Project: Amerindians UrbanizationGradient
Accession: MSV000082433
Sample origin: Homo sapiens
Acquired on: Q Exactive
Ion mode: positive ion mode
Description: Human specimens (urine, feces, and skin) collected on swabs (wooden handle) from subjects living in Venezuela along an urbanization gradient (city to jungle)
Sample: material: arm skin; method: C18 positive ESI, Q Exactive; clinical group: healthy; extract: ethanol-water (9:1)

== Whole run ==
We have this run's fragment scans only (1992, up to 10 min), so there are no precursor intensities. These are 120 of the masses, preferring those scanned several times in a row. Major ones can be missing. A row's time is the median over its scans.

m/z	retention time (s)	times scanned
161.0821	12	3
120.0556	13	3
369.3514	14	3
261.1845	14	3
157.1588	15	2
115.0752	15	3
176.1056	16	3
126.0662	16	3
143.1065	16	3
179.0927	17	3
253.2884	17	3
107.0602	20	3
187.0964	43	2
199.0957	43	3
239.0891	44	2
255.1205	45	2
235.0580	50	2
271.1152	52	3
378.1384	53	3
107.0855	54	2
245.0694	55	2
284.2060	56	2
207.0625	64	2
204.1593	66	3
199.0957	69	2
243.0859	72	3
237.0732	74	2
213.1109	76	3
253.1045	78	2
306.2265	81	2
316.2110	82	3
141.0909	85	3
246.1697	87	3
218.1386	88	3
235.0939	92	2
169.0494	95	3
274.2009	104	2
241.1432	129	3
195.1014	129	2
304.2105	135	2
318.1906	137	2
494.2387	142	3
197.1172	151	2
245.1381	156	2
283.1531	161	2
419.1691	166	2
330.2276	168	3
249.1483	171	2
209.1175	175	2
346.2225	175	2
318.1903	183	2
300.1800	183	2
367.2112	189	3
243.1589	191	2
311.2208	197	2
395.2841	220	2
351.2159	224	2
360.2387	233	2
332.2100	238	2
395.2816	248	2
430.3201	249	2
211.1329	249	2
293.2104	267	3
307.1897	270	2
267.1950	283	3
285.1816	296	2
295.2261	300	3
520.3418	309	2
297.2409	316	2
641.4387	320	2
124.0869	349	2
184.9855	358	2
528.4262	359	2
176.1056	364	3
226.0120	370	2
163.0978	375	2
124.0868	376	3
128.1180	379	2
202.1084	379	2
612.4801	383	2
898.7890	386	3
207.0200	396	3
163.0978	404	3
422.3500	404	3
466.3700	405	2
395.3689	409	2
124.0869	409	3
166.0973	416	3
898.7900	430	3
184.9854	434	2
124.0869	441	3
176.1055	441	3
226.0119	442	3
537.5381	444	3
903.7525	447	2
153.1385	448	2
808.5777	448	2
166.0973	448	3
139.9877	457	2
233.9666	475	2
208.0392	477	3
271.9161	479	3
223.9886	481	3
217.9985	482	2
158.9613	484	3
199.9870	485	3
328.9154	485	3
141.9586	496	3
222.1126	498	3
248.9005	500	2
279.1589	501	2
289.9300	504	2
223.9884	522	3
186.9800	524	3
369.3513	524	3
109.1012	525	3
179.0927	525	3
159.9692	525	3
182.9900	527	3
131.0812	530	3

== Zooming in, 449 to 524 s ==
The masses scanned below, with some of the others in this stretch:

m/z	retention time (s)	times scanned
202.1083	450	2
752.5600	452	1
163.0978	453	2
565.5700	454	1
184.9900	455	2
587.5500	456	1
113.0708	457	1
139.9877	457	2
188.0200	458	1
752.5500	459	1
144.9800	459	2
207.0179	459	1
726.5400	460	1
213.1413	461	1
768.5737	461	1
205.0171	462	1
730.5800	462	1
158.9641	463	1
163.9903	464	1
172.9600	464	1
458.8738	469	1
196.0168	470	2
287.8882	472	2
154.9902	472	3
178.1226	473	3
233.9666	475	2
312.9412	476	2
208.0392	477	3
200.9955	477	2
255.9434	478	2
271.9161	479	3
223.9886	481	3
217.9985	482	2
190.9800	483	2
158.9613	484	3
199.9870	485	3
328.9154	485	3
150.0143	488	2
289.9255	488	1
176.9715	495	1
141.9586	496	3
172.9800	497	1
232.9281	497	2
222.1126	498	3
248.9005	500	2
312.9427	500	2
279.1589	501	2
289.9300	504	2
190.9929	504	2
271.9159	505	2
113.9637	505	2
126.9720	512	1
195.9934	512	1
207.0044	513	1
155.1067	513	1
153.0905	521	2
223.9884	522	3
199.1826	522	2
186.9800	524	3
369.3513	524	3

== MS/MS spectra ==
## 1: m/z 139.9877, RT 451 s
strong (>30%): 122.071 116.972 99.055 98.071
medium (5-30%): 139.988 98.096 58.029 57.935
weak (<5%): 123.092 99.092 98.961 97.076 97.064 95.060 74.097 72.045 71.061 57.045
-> Likely inorganic or metal-containing ion. This scan alone may not settle the call.

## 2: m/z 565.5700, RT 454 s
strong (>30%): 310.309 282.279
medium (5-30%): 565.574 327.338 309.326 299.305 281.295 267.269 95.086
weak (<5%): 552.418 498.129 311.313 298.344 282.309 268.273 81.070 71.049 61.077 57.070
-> [M+H]+ of C36H72N2O2; probably N-[2-(hexadecanoylamino)ethyl]octadecanamide, CCCCCCCCCCCCCCCCCC(=O)NCCNC(=O)CCCCCCCCCCCCCCC or a near isomer. Class: Fatty Acyls.
Annotated peaks: 327.338 C20H43N2O+ | 310.309 C20H40NO+ | 309.326 C20H41N2+ | 299.305 C18H39N2O+ | 282.279 C18H36NO+ | 281.295 C18H37N2+ | 267.269 C18H35O+ | 95.086 C7H11+

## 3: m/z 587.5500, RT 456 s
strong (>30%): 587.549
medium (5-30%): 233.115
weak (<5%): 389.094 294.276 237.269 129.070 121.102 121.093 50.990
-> Elutes with scan 2, and the two masses fit one molecule, C36H72N2O2, as [M+H]+ there and [M+Na]+ here. The ion is then C36H72N2NaO2+.

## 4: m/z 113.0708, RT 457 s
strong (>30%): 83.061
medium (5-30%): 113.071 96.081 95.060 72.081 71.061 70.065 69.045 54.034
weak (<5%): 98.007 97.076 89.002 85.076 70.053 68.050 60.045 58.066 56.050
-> Ion C5H9N2O+, likely [M+H]+ of C5H8N2O; structure open.
Annotated peaks: 113.071 precursor | 95.060 C5H7N2+ (loss of H2O) | 83.061 C4H7N2+ (loss of CH2O) | 71.061 C3H7N2+ (loss of C2H2O) | 70.065 C4H8N+ (loss of HNCO) | 69.045 C3H5N2+ (loss of C2H4O) | 54.034 C3H4N+ (loss of C2H5NO)

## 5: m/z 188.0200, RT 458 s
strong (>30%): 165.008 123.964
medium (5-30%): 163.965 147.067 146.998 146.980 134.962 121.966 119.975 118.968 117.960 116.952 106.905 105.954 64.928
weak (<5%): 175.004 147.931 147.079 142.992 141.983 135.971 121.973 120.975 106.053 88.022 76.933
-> Likely inorganic or metal-containing ion.

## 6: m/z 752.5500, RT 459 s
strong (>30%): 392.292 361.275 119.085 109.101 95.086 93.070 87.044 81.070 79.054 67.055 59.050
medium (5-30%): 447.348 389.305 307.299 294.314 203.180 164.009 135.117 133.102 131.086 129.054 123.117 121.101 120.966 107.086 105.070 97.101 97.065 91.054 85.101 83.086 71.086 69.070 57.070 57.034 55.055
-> By mass alone: 135.117 C10H15+, 131.086 C10H11+, 123.117 C9H15+, 119.085 C9H11+, 109.101 C8H13+, 107.086 C8H11+, 105.070 C8H9+, 97.101 C7H13+, 95.086 C7H11+, 93.070 C7H9+, 91.054 C7H7+, 87.044 C4H7O2+, 85.101 C6H13+, 83.086 C6H11+, 81.070 C6H9+, 79.054 C6H7+, 71.086 C5H11+, 69.070 C5H9+, 67.055 C5H7+, 59.050 C3H7O+, 57.070 C4H9+, 57.034 C3H5O+, 55.055 C4H7+. Commonly read as 91.054 (benzyl or tropylium), though other structures fit.

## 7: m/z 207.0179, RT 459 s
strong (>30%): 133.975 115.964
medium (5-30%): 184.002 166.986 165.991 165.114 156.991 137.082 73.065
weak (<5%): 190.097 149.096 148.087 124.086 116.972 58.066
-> Likely inorganic or metal-containing ion. This scan alone may not settle the call.

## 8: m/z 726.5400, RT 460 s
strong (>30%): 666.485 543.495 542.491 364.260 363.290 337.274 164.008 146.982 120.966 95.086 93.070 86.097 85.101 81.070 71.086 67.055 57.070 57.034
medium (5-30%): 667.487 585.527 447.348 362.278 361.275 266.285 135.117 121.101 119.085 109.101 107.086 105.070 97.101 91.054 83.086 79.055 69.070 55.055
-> Likely the lipid PE O-36:4 (C41H76NO7P, [M+H]+). This scan alone may not settle the call.
Annotated peaks: 666.485 C38H69NO6P+ (loss of C3H8O) | 585.527 C39H69O3+ | 543.495 C40H63+ | 447.348 C28H47O4+ | 364.260 C18H39NO4P+ | 363.290 C23H39O3+ | 361.275 C23H37O3+ | 337.274 C21H37O3+ | 266.285 C18H36N+ | 135.117 C10H15+ | 119.085 C9H11+ | 109.101 C8H13+ | 107.086 C8H11+ | 105.070 C8H9+ | 97.101 C7H13+ | 95.086 C7H11+ | 93.070 C7H9+ | 91.054 C7H7+ | 86.097 C5H12N+ | 85.101 C6H13+ | 83.086 C6H11+ | 81.070 C6H9+ | 79.055 C6H7+ | 71.086 C5H11+ | 69.070 C5H9+ | 67.055 C5H7+ | 57.070 C4H9+ | 57.034 C3H5O+ | 55.055 C4H7+

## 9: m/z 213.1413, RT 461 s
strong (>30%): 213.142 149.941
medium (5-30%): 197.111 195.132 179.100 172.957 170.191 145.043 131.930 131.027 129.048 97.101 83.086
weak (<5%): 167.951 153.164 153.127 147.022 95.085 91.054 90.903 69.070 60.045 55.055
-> Neutral losses: H2O to 195.132. By mass alone: 97.101 C7H13+, 83.086 C6H11+, 69.070 C5H9+, 55.055 C4H7+.

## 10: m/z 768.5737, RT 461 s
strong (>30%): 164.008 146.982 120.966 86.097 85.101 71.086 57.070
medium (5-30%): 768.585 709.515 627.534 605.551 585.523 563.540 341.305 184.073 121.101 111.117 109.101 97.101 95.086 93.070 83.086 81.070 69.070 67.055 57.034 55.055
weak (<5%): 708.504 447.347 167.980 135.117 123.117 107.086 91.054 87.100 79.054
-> By mass alone: 111.117 C8H15+, 109.101 C8H13+, 97.101 C7H13+, 95.086 C7H11+, 93.070 C7H9+, 86.097 C5H12N+, 85.101 C6H13+, 83.086 C6H11+, 81.070 C6H9+, 71.086 C5H11+, 69.070 C5H9+, 67.055 C5H7+, 57.070 C4H9+, 57.034 C3H5O+, 55.055 C4H7+.

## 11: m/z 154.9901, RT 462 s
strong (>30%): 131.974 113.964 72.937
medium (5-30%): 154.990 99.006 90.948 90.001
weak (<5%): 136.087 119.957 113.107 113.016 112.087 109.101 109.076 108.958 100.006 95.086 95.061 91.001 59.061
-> Likely inorganic or metal-containing ion.

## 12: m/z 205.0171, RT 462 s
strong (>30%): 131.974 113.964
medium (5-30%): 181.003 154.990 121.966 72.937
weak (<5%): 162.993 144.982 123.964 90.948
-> Likely inorganic or metal-containing ion.

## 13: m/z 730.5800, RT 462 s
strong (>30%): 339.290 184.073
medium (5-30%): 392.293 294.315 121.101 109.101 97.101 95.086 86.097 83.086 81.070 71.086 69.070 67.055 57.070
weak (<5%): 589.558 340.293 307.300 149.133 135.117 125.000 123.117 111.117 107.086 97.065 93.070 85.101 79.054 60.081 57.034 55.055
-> By mass alone: 109.101 C8H13+, 97.101 C7H13+, 95.086 C7H11+, 86.097 C5H12N+, 83.086 C6H11+, 81.070 C6H9+, 71.086 C5H11+, 69.070 C5H9+, 67.055 C5H7+, 57.070 C4H9+.

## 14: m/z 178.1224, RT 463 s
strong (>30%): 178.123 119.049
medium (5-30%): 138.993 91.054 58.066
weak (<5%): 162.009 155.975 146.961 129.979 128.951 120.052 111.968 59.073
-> Ion C11H16NO+, likely [M]+ of C11H16NO; structure open. This scan alone may not settle the call.
Structure candidates for C11H16NO [M]+, most likely first: (2-formylphenyl)methyl-trimethylazanium, C[N+](C)(C)Cc1ccccc1C=O 31% | trimethyl(phenacyl)azanium, C[N+](C)(C)CC(=O)c1ccccc1 12% | (3-formylphenyl)methyl-trimethylazanium, C[N+](C)(C)Cc1cccc(C=O)c1 11% | (4-formylphenyl)methyl-trimethylazanium, C[N+](C)(C)Cc1ccc(C=O)cc1 9% | not listed 37%
Annotated peaks: 178.123 precursor | 119.049 C8H7O+ (loss of C3H9N) | 91.054 C7H7+ (loss of C4H9NO) | 58.066 C3H8N+

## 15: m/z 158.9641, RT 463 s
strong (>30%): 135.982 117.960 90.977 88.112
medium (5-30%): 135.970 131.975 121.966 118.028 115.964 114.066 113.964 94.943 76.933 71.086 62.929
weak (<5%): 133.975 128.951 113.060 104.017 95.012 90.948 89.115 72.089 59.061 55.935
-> Likely salt cluster ion.

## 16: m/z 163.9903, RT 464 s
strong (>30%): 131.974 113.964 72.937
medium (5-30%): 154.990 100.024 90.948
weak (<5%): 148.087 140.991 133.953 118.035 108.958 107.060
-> Likely inorganic or metal-containing ion.

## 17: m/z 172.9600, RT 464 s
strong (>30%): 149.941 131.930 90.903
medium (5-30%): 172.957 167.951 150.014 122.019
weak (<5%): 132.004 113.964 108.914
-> Likely inorganic or metal-containing ion.

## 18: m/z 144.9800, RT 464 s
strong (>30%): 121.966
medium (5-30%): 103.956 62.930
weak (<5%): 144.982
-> Likely inorganic or metal-containing ion. This scan alone may not settle the call.

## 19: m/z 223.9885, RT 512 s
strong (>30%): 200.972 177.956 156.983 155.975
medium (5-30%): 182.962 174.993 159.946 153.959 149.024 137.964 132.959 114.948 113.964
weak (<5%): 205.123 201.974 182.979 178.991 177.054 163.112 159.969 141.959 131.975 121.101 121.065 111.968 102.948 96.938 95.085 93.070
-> Likely inorganic or metal-containing ion.

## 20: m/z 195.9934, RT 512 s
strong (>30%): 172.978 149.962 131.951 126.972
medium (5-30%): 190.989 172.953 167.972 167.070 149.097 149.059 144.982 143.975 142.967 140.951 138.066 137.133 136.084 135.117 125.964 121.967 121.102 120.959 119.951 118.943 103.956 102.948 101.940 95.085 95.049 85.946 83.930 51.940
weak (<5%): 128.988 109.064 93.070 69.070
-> Likely inorganic or metal-containing ion.

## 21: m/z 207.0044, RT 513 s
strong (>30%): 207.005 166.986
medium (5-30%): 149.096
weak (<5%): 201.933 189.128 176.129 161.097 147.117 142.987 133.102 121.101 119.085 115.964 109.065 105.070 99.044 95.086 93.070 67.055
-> [M+H]+ of C9H6N2S2; best candidate, uncertain: 2-(1,3-benzothiazol-2-ylsulfanyl)acetonitrile, N#CCSc1nc2ccccc2s1.
Structure candidates for C9H6N2S2 [M+H]+, most likely first: 2-(1,3-benzothiazol-2-ylsulfanyl)acetonitrile, N#CCSc1nc2ccccc2s1 70% | not listed 30%
Annotated peaks: 207.005 precursor | 166.986 C7H5NS2+•

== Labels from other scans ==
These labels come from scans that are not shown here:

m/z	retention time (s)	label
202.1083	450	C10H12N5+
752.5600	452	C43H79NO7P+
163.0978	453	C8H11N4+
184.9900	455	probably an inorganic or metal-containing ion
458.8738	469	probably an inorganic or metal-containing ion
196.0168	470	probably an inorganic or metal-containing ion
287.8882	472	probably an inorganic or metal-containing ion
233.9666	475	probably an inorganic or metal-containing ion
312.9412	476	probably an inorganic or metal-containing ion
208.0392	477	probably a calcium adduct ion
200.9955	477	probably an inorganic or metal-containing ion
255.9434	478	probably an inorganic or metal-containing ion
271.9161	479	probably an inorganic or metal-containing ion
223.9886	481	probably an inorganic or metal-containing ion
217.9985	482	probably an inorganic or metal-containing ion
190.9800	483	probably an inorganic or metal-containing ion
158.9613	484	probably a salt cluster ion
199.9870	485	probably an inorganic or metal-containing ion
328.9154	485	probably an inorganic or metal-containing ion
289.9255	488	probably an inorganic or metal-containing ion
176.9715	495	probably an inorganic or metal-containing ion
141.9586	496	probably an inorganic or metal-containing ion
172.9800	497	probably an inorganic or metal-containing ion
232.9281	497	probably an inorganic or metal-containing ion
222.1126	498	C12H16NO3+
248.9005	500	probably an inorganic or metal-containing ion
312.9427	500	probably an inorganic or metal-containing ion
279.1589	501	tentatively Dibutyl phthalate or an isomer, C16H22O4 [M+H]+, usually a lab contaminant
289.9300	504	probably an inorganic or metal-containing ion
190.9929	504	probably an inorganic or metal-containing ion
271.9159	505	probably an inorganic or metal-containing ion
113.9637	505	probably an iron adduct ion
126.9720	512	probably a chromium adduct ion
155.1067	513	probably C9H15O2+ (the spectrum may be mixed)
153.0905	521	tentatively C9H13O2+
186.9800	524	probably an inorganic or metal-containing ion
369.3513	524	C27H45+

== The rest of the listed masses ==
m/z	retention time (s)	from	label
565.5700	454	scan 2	likely N-[2-(hexadecanoylamino)ethyl]octadecanamide or an isomer, C36H72N2O2 [M+H]+, usually a lab contaminant
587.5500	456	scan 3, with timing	probably [M+Na]+ of the molecule that gives 565.5700 (likely N-[2-(hexadecanoylamino)ethyl]octadecanamide or an isomer), usually a lab contaminant
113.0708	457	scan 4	probably C5H8N2O [M+H]+
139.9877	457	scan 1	probably an inorganic or metal-containing ion
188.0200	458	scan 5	probably an inorganic or metal-containing ion
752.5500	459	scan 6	unknown
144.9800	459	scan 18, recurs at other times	probably an inorganic or metal-containing ion (perhaps background, or a peak's tail)
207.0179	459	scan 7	probably an inorganic or metal-containing ion
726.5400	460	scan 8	likely PE O-36:4, C41H76NO7P [M+H]+
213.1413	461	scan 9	unknown
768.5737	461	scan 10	unknown
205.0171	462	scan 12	probably an inorganic or metal-containing ion
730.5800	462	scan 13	unknown
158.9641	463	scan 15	probably a salt cluster ion
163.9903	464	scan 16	probably an inorganic or metal-containing ion
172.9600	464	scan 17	probably an inorganic or metal-containing ion
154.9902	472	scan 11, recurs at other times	probably an inorganic or metal-containing ion (perhaps background, or a peak's tail)
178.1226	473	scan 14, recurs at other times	probably C11H16NO [M]+ (perhaps background, or a peak's tail)
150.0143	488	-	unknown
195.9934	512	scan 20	probably an inorganic or metal-containing ion
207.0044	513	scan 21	tentatively 2-(1,3-benzothiazol-2-ylsulfanyl)acetonitrile, C9H6N2S2 [M+H]+
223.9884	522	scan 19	probably an inorganic or metal-containing ion
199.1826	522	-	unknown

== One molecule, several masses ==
- At 454 s, 2 masses probably come from one molecule, likely N-[2-(hexadecanoylamino)ethyl]octadecanamide or an isomer (C36H72N2O2), usually a lab contaminant: 565.5700 [M+H]+ and 587.5500 [M+Na]+.